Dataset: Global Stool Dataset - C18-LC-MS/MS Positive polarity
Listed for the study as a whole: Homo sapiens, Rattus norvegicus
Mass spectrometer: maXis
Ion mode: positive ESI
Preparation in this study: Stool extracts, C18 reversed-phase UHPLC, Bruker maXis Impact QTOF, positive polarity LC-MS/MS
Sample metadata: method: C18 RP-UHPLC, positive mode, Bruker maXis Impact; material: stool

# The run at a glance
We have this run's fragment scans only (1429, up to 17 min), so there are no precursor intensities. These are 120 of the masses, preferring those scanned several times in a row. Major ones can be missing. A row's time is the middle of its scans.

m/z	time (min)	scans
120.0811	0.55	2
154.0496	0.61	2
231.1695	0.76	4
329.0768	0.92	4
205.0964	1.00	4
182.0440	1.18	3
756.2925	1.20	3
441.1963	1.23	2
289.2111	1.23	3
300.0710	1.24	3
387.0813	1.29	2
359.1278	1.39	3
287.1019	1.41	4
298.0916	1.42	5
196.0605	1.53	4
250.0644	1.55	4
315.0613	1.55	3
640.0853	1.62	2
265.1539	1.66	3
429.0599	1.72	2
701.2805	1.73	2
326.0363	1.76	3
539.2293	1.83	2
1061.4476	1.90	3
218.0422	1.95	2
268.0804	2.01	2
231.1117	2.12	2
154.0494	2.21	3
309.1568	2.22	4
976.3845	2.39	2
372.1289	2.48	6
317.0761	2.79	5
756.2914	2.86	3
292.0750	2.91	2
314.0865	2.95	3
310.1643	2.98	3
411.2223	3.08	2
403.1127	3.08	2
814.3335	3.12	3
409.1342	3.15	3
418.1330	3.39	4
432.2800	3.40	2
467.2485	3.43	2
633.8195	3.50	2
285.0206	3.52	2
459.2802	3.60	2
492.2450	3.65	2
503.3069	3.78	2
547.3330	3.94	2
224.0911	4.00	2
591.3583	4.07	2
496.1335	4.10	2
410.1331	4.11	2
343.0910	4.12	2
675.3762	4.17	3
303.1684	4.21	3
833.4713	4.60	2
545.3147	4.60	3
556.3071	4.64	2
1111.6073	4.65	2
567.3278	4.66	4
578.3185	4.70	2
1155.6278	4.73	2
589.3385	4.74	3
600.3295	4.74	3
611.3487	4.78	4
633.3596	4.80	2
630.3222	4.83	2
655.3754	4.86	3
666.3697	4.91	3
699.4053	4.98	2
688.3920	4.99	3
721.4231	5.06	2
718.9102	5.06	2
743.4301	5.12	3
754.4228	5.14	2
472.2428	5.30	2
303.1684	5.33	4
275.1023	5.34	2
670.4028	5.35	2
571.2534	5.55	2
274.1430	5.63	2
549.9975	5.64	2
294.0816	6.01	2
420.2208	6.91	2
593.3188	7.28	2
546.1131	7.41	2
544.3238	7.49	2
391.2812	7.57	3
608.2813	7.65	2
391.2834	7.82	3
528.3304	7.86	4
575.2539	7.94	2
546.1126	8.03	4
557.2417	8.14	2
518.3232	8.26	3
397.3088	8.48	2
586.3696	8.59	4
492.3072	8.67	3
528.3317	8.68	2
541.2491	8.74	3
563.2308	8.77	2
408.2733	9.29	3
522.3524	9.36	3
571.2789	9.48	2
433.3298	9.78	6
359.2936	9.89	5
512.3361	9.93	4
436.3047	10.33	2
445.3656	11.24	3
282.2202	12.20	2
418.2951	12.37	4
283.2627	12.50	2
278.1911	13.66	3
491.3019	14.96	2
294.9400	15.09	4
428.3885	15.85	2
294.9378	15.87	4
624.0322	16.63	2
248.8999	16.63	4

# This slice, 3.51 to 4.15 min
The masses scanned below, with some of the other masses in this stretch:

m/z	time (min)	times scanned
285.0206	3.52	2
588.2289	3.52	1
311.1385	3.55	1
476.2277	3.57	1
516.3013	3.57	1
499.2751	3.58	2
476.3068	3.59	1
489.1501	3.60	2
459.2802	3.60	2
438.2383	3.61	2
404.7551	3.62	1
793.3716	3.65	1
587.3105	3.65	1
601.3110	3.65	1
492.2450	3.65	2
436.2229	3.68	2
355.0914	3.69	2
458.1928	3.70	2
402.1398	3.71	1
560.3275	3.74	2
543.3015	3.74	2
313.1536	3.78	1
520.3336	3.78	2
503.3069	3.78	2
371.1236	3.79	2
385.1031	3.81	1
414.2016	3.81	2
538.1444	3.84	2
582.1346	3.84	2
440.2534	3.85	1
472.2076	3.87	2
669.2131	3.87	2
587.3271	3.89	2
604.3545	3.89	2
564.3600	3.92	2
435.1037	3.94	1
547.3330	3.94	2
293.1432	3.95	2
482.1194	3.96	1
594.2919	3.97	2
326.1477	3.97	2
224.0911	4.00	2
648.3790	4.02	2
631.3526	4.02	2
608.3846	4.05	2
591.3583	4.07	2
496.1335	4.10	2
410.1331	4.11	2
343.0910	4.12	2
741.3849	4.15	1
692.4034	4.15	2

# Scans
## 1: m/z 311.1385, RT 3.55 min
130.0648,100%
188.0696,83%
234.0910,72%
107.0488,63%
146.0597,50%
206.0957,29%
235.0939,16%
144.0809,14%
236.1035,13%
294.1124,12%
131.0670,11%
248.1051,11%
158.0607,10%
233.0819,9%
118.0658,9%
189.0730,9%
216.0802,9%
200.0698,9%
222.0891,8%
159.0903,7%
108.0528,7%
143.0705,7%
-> [M+H]+ of C18H18N2O3; a weak lead is O=C(O)C(Cc1c[nH]c2ccccc12)NCc1ccc(O)cc1 or something close to it. (p = 0.51).
Structure candidates for C18H18N2O3 [M+H]+, most likely first:
0.28 O=C(O)C(Cc1c[nH]c2ccccc12)NCc1ccc(O)cc1
0.04 O=C(O)C(Cc1c[nH]c2ccccc12)NCc1ccccc1O
0.68 not listed
Assigned peaks:
294.1124 C18H16NO3+ loss of NH3
248.1051 C17H14NO+ loss of CH5NO2
236.1035 C16H14NO+ loss of C2H5NO2
234.0910 C16H12NO+ loss of C2H7NO2
222.0891 C15H12NO+ loss of C3H7NO2
216.0802 C16H10N+
206.0957 C15H12N+
200.0698 C12H10NO2+
188.0696 C11H10NO2+
159.0903 C10H11N2+
158.0607 C10H8NO+
146.0597 C9H8NO+
144.0809 C10H10N+
143.0705 C7H11O3+
130.0648 C9H8N+
118.0658 C8H8N+
107.0488 C7H7O+

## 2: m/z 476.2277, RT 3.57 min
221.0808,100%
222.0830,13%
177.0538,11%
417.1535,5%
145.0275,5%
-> Ion formula probably C25H34NO8+. (p = 0.62).
Assigned peaks:
417.1535 C22H25O8+ loss of C3H9N
221.0808 C12H13O4+
177.0538 C10H9O3+
145.0275 C9H5O2+

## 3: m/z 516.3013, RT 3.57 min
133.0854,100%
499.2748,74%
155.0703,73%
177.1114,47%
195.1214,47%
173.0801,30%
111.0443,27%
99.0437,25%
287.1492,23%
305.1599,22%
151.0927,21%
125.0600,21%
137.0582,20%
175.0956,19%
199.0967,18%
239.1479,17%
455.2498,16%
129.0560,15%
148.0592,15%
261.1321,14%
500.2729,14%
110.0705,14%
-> Ion C22H46NO12+, likely [M+NH4]+ of C22H42O12; structure open. (p = 0.76).
Structure candidates for C22H42O12 [M+NH4]+, most likely first:
0.10 OCCOCCOCCOCCOC1COC2C(OCCOCCOCCOCCO)COC12
0.05 O=C(CCCCC(=O)OCCOCCOCCOCCO)OCCOCCOCCOCCO
0.85 not listed
Assigned peaks:
499.2748 C22H43O12+ loss of NH3
455.2498 C20H39O11+ loss of C2H7NO
261.1321 C12H21O6+
239.1479 C10H23O6+
199.0967 C10H15O4+
195.1214 C8H19O5+
177.1114 C8H17O4+
175.0956 C8H15O4+
173.0801 C8H13O4+
155.0703 C8H11O3+
137.0582 C8H9O2+
133.0854 C6H13O3+
125.0600 C7H9O2+
111.0443 C6H7O2+
99.0437 C5H7O2+

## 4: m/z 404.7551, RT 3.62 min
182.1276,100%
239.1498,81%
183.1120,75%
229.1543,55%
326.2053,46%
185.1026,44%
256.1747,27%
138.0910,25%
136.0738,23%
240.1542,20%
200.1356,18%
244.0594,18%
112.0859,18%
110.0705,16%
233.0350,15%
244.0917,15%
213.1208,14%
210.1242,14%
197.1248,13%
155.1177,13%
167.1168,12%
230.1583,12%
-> Unassigned.

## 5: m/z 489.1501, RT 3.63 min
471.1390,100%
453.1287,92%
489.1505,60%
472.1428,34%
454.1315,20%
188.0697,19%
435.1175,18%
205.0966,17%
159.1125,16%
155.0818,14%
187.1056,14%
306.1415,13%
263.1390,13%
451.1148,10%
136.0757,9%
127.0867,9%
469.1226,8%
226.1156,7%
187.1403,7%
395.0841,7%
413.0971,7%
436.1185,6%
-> Precursor loses H2O to 471.1390, 2 H2O to 453.1287, 3 H2O to 435.1175. Tentative formulas, best first: C23H25N2O10+, score 0.50.

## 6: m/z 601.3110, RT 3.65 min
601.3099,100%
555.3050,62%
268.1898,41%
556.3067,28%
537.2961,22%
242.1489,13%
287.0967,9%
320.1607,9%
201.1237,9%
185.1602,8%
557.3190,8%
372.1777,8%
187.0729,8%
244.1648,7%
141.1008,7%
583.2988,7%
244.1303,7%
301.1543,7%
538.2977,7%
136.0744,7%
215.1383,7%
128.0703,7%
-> Precursor loses H2O to 583.2988, CO2 to 557.3190, CH2O2 to 555.3050, CH2O2 + H2O to 537.2961. Tentative formulas, best first: C32H45N2O9+, score 0.39.

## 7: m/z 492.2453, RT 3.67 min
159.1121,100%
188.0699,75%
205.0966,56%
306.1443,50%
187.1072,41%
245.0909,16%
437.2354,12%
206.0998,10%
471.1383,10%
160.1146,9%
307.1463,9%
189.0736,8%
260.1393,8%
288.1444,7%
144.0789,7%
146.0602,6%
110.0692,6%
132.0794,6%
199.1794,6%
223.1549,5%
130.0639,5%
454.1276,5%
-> Ion C23H34N5O7+, likely [M+H]+ of C23H33N5O7; structure open. (p = 0.97).
Structure candidates for C23H33N5O7 [M+H]+, most likely first:
0.21 CC(C)C(NC(=O)C(N)CO)C(=O)NC(C(=O)NC(Cc1c[nH]c2ccccc12)C(=O)O)C(C)O (in silico)
0.79 not listed
Assigned peaks:
437.2354 C21H33N4O6+ loss of C2HNO
245.0909 C13H13N2O3+
205.0966 C11H13N2O2+
199.1794 C11H23N2O+
188.0699 C11H10NO2+
187.1072 C8H15N2O3+
159.1121 C7H15N2O2+
146.0602 C9H8NO+
144.0789 C10H10N+
132.0794 C9H10N+
130.0639 C9H8N+
110.0692 C5H8N3+

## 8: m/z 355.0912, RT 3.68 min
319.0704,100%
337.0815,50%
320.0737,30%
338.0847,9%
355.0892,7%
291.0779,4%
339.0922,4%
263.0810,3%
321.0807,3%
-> Ion C18H15N2O6+, likely [M+H]+ of C18H14N2O6; structure open. (p = 0.80).
Structure candidates for C18H14N2O6 [M+H]+, most likely first:
0.17 pyrazolofluostatin B, CC1(O)c2[nH]nc3c(O)c4c(c(c23)C(O)C1O)C(=O)c1cccc(O)c1-4
0.83 not listed
Assigned peaks:
355.0892 C18H15N2O6+ precursor
337.0815 C18H13N2O5+ loss of H2O
319.0704 C18H11N2O4+ loss of 2 H2O

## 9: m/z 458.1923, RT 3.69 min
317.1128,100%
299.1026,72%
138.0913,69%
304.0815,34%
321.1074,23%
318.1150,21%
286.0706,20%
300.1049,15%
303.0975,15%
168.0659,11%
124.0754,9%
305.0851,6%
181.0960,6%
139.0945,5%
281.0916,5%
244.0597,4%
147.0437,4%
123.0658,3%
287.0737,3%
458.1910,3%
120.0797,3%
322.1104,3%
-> Ion formula probably C23H28N3O7+. (p = 0.82).
Assigned peaks:
458.1910 C23H28N3O7+ precursor
304.0815 C15H14NO6+
286.0706 C15H12NO5+
244.0597 C13H10NO4+
181.0960 C9H13N2O2+
168.0659 C8H10NO3+
147.0437 C9H7O2+
138.0913 C8H12NO+
124.0754 C7H10NO+

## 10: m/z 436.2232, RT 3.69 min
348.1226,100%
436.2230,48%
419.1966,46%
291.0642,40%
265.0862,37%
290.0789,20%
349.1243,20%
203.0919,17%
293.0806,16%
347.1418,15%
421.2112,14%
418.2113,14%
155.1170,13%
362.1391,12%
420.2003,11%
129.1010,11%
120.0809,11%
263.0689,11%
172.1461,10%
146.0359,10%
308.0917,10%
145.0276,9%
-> Ion C25H30N3O4+, likely [M+H]+ of C25H29N3O4; structure open. (p = 0.96).
Structure candidates for C25H29N3O4 [M+H]+, most likely first:
0.28 Cadabicine, O=C1C=Cc2ccc(O)c(c2)Oc2ccc(cc2)C=CC(=O)NCCCNCCCCN1
0.08 O=C1C=Cc2ccc(cc2)Oc2cc(ccc2O)C=CC(=O)NCCCNCCCCN1 (in silico)
0.64 not listed
Assigned peaks:
436.2230 C25H30N3O4+ precursor
419.1966 C25H27N2O4+ loss of NH3
418.2113 C25H28N3O3+ loss of H2O
362.1391 C22H20NO4+ loss of C3H10N2
348.1226 C21H18NO4+ loss of C4H12N2
308.0917 C18H14NO4+
293.0806 C18H13O4+
291.0642 C18H11O4+
290.0789 C18H12NO3+
265.0862 C17H13O3+
263.0689 C17H11O3+
155.1170 C8H15N2O+
145.0276 C9H5O2+
129.1010 C6H13N2O+
120.0809 C8H10N+

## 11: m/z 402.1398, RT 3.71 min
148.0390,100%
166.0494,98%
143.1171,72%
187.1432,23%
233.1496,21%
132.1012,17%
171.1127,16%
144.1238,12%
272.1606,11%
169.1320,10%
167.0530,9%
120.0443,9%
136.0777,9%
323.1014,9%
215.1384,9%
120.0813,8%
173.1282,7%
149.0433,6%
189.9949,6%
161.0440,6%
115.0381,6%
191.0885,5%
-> No annotation.

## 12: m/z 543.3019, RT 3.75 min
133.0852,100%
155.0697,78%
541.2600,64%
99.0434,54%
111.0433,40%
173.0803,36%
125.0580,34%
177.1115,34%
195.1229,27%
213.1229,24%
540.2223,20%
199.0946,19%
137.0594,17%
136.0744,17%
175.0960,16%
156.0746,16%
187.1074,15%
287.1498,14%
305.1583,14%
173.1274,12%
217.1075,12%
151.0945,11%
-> Ion C24H47O13+, likely [M+H]+ of C24H46O13; structure open. (p = 0.92).
Structure candidates for C24H46O13 [M+H]+, most likely first:
0.15 O=C(CCCCC(=O)OCCOCCOCCOCCOCCO)OCCOCCOCCOCCO (in silico)
0.07 O=C(O)CCCCC(=O)OCCOCCOCCOCCOCCOCCOCCOCCOCCO
0.78 not listed
Assigned peaks:
305.1583 C14H25O7+
287.1498 C14H23O6+
217.1075 C10H17O5+
199.0946 C10H15O4+
195.1229 C8H19O5+
177.1115 C8H17O4+
175.0960 C8H15O4+
173.0803 C8H13O4+
155.0697 C8H11O3+
151.0945 C6H15O4+
137.0594 C8H9O2+
133.0852 C6H13O3+
125.0580 C7H9O2+
111.0433 C6H7O2+
99.0434 C5H7O2+

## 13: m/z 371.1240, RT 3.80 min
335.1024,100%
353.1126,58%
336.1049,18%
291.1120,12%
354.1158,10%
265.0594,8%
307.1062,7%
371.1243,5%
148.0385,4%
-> The ion is C19H19N2O6+. (p = 0.95).
Assigned peaks:
371.1243 C19H19N2O6+ precursor
353.1126 C19H17N2O5+ loss of H2O
335.1024 C19H15N2O4+ loss of 2 H2O
307.1062 C18H15N2O3+ loss of CH2O2 + H2O
291.1120 C18H15N2O2+ loss of CH4O4
265.0594 C15H9N2O3+
148.0385 C8H6NO2+

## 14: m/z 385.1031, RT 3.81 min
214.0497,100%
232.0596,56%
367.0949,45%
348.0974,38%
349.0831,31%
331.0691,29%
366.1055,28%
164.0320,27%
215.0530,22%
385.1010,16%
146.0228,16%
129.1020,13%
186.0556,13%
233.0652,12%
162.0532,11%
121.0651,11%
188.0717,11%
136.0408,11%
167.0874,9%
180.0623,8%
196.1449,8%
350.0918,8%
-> Ion formula probably C19H17N2O7+. (p = 0.70).
Assigned peaks:
385.1010 C19H17N2O7+ precursor
349.0831 C19H13N2O5+ loss of 2 H2O
331.0691 C19H11N2O4+ loss of 3 H2O
232.0596 C12H10NO4+
214.0497 C12H8NO3+
186.0556 C11H8NO2+
164.0320 C8H6NO3+
162.0532 C9H8NO2+
121.0651 C8H9O+

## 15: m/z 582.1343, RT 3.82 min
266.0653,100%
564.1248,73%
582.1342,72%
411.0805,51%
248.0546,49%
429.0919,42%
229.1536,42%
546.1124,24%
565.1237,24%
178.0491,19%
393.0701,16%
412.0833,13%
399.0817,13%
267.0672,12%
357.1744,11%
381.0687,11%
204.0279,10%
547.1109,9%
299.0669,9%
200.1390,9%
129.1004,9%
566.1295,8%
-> Precursor loses H2O to 564.1248, 2 H2O to 546.1124.

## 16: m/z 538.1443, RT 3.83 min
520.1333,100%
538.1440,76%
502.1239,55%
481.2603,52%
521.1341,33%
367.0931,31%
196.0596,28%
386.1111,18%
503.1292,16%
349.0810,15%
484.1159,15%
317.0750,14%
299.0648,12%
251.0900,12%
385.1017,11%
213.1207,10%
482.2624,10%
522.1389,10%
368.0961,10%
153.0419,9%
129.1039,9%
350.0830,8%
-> Precursor loses H2O to 520.1333, 2 H2O to 502.1239.

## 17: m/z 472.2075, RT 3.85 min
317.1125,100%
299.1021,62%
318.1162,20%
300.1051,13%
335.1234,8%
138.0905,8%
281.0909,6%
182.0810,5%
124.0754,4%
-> Ion formula probably C24H30N3O7+. (p = 0.51).
Assigned peaks:
281.0909 C16H13N2O3+
182.0810 C9H12NO3+
138.0905 C8H12NO+
124.0754 C7H10NO+

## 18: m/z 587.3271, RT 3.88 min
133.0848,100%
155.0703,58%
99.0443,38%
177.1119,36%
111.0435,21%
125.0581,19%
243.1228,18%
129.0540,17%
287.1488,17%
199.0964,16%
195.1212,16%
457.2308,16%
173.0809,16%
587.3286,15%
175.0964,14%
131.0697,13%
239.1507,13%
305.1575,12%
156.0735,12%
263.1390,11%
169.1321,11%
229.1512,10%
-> Ion formula probably C26H51O14+. (p = 0.74).
Structure candidates for C26H50O14 [M+H]+, most likely first:
0.12 O=C(CCCCC(=O)OCCOCCOCCOCCOCCO)OCCOCCOCCOCCOCCO (in silico)
0.03 O=C(O)CCCCC(=O)OCCOCCOCCOCCOCCOCCOCCOCCOCCOCCO
0.85 not listed
Assigned peaks:
587.3286 C26H51O14+ precursor
305.1575 C14H25O7+
287.1488 C14H23O6+
263.1390 C19H19O+
243.1228 C12H19O5+
199.0964 C10H15O4+
195.1212 C8H19O5+
177.1119 C8H17O4+
175.0964 C8H15O4+
173.0809 C8H13O4+
155.0703 C8H11O3+
133.0848 C6H13O3+
131.0697 C6H11O3+
129.0540 C6H9O3+
125.0581 C7H9O2+
111.0435 C6H7O2+
99.0443 C5H7O2+

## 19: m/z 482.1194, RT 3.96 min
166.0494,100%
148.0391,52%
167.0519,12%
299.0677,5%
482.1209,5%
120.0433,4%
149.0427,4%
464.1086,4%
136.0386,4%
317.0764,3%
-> Tentative formulas, best first: C23H20N3O9+, score 0.14.

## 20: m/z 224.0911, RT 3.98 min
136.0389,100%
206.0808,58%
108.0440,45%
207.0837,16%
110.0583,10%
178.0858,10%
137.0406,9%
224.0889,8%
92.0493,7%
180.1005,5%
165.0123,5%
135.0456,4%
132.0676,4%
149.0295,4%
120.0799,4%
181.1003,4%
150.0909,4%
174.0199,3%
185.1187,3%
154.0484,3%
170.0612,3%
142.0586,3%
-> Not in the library, but it fragments like N-Acetyl Mesalazine (CC(=O)Nc1ccc(O)c(C(=O)O)c1) offset by +28.0313 = +C2H4. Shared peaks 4, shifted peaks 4. That gives C11H13NO4 ([M+H]+). The scaffold is a hypothesis.
Assigned peaks:
224.0889 C11H14NO4+ precursor
206.0808 C11H12NO3+ loss of H2O
180.1005 C10H14NO2+ loss of CO2
178.0858 C10H12NO2+ loss of CH2O2
154.0484 C7H8NO3+ loss of C4H6O
136.0389 C7H6NO2+ loss of C4H8O2
108.0440 C6H6NO+

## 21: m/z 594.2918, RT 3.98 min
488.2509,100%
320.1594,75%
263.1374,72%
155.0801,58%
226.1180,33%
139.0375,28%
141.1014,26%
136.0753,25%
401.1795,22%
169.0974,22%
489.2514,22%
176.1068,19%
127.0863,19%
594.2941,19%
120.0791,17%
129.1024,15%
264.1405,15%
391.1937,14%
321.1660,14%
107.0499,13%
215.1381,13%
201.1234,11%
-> No annotation.

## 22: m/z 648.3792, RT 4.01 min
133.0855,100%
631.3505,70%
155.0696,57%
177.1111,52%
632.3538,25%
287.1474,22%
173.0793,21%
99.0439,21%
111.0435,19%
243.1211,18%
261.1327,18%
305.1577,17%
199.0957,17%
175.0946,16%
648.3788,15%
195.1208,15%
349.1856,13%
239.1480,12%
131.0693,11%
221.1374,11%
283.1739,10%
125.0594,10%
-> Ion C28H58NO15+, likely [M+NH4]+ of C28H54O15; structure open. (p = 0.91).
Structure candidates for C28H54O15 [M+NH4]+, most likely first:
0.08 OCCOCCOCCOCCOCCOCCOC1COC2C(OCCOCCOCCOCCOCCO)COC12 (in silico)
0.05 O=C(O)CCCCC(=O)OCCOCCOCCOCCOCCOCCOCCOCCOCCOCCOCCO
0.87 not listed
Assigned peaks:
648.3788 C28H58NO15+ precursor
631.3505 C28H55O15+ loss of NH3
349.1856 C16H29O8+
305.1577 C14H25O7+
287.1474 C14H23O6+
283.1739 C12H27O7+
261.1327 C12H21O6+
243.1211 C12H19O5+
239.1480 C10H23O6+
221.1374 C10H21O5+
199.0957 C10H15O4+
195.1208 C8H19O5+
177.1111 C8H17O4+
175.0946 C8H15O4+
173.0793 C8H13O4+
155.0696 C8H11O3+
133.0855 C6H13O3+
131.0693 C6H11O3+
125.0594 C7H9O2+
111.0435 C6H7O2+
99.0439 C5H7O2+

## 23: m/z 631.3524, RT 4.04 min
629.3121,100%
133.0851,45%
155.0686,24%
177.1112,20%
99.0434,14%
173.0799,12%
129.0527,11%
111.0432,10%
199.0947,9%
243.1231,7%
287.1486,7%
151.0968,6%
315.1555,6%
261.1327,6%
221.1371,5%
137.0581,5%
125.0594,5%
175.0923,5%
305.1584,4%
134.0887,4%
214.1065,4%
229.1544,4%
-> Appears at about the same time as scan 22, and together they fit one molecule, C28H54O15, as [M+NH4]+ there and [M+H]+ here. That would make the ion C28H55O15+.
Structure candidates for C28H54O15 [M+H]+, most likely first:
0.15 O=C(CCCCC(=O)OCCOCCOCCOCCOCCOCCO)OCCOCCOCCOCCOCCO (in silico)
0.85 not listed
Assigned peaks:
315.1555 C19H23O4+
305.1584 C14H25O7+
287.1486 C14H23O6+
261.1327 C12H21O6+
243.1231 C12H19O5+
221.1371 C10H21O5+
199.0947 C10H15O4+
177.1112 C8H17O4+
173.0799 C8H13O4+
155.0686 C8H11O3+
151.0968 C6H15O4+
137.0581 C8H9O2+
133.0851 C6H13O3+
129.0527 C6H9O3+
125.0594 C7H9O2+
111.0432 C6H7O2+
99.0434 C5H7O2+

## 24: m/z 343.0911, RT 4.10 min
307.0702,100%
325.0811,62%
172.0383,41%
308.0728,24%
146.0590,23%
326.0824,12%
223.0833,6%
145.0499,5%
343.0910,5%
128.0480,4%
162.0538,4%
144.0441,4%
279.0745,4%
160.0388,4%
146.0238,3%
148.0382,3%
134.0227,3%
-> Ion C17H15N2O6+, likely [M+H]+ of C17H14N2O6; structure open. (p = 0.93).
Assigned peaks:
343.0910 C17H15N2O6+ precursor
325.0811 C17H13N2O5+ loss of H2O
307.0702 C17H11N2O4+ loss of 2 H2O
172.0383 C10H6NO2+
162.0538 C9H8NO2+
146.0590 C9H8NO+
145.0499 C6H9O4+
128.0480 C9H6N+

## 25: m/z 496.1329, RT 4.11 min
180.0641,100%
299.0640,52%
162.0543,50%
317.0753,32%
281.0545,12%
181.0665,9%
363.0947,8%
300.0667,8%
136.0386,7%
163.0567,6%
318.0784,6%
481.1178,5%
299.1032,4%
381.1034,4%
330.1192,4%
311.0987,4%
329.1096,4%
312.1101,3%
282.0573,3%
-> Tentative formulas, best first: C24H22N3O9+, score 0.18.

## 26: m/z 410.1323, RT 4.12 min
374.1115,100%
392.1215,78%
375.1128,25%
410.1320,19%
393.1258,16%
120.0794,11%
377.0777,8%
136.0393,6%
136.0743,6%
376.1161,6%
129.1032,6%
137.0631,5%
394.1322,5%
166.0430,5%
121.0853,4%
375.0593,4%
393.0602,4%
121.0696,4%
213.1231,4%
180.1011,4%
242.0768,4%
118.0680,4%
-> Ion formula probably C21H20N3O6+. (p = 0.60).
Assigned peaks:
410.1320 C21H20N3O6+ precursor
392.1215 C21H18N3O5+ loss of H2O
374.1115 C21H16N3O4+ loss of 2 H2O
180.1011 C10H14NO2+
136.0743 C8H10NO+
136.0393 C7H6NO2+
120.0794 C8H10N+

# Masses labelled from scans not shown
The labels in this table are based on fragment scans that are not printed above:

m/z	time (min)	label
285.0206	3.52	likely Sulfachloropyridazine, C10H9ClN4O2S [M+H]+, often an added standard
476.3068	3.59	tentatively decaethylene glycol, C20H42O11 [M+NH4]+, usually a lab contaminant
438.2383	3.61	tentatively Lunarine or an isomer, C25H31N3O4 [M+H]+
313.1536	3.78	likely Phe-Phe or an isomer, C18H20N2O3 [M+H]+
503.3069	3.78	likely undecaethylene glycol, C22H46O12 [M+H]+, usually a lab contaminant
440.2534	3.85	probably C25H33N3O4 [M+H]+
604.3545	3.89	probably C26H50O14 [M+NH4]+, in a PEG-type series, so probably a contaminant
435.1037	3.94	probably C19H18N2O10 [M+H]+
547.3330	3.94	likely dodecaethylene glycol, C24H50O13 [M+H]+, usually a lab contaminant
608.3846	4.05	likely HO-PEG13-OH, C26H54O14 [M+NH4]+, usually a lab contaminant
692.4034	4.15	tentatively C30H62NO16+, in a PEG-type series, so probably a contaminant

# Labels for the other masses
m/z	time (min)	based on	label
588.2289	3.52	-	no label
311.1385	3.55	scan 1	tentatively O=C(O)C(Cc1c[nH]c2ccccc12)NCc1ccc(O)cc1 or an isomer, C18H18N2O3 [M+H]+
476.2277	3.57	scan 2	tentatively C25H34NO8+
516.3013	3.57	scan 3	probably C22H42O12 [M+NH4]+, in a PEG-type series, so probably a contaminant
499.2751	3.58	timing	probably [M+H]+ of the molecule that gives 516.3013 (C22H42O12), in a PEG-type series, so probably a contaminant
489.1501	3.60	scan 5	no label
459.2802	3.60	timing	probably [M+H]+ of the molecule that gives 476.3068 (tentatively decaethylene glycol), usually a lab contaminant
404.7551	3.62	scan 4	no label
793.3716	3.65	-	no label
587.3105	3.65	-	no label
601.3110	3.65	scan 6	no label
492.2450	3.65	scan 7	probably C23H33N5O7 [M+H]+
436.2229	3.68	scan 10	probably C25H29N3O4 [M+H]+
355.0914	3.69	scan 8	probably C18H14N2O6 [M+H]+
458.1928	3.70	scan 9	tentatively C23H28N3O7+
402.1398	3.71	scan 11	no label
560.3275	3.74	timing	probably [M+NH4]+ of the molecule that gives 543.3015 (C24H46O13), in a PEG-type series, so probably a contaminant
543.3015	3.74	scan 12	probably C24H46O13 [M+H]+, in a PEG-type series, so probably a contaminant
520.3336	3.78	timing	probably [M+NH4]+ of the molecule that gives 503.3069 (likely undecaethylene glycol), usually a lab contaminant
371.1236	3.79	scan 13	C19H19N2O6+
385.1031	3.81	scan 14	tentatively C19H17N2O7+
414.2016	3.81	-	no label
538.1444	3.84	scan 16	no label
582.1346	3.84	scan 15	no label
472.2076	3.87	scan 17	tentatively C24H30N3O7+
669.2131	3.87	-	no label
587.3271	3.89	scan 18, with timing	probably [M+H]+ of the molecule that gives 604.3545 (C26H50O14), in a PEG-type series, so probably a contaminant
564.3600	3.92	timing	probably [M+NH4]+ of the molecule that gives 547.3330 (likely dodecaethylene glycol), usually a lab contaminant
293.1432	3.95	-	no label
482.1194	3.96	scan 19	no label
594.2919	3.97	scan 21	no label
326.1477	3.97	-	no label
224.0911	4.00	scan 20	probably C11H13NO4 [M+H]+
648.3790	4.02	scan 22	probably C28H54O15 [M+NH4]+, in a PEG-type series, so probably a contaminant
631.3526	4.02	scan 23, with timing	probably [M+H]+ of the molecule that gives 648.3790 (C28H54O15), in a PEG-type series, so probably a contaminant
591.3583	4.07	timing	probably [M+H]+ of the molecule that gives 608.3846 (likely HO-PEG13-OH), usually a lab contaminant
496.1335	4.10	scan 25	no label
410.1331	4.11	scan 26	tentatively C21H20N3O6+
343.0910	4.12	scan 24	probably C17H14N2O6 [M+H]+
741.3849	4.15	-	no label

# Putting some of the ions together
- At 3.57 min, 2 masses probably come from one molecule, C22H42O12, in a PEG-type series, so probably a contaminant: 516.3013 [M+NH4]+ and 499.2751 [M+H]+.
- At 3.59 min, 2 masses probably come from one molecule, tentatively decaethylene glycol (C20H42O11), usually a lab contaminant: 476.3068 [M+NH4]+ and 459.2802 [M+H]+.
- At 3.74 min, 2 masses probably come from one molecule, C24H46O13, in a PEG-type series, so probably a contaminant: 543.3015 [M+H]+ and 560.3275 [M+NH4]+.
- At 3.78 min, 2 masses probably come from one molecule, likely undecaethylene glycol (C22H46O12), usually a lab contaminant: 503.3069 [M+H]+ and 520.3336 [M+NH4]+.
- At 3.89 min, 2 masses probably come from one molecule, C26H50O14, in a PEG-type series, so probably a contaminant: 604.3545 [M+NH4]+ and 587.3271 [M+H]+.
- At 3.94 min, 2 masses probably come from one molecule, likely dodecaethylene glycol (C24H50O13), usually a lab contaminant: 547.3330 [M+H]+ and 564.3600 [M+NH4]+.
- At 4.02 min, 2 masses probably come from one molecule, C28H54O15, in a PEG-type series, so probably a contaminant: 648.3790 [M+NH4]+ and 631.3526 [M+H]+.
- At 4.05 min, 2 masses probably come from one molecule, likely HO-PEG13-OH (C26H54O14), usually a lab contaminant: 608.3846 [M+NH4]+ and 591.3583 [M+H]+.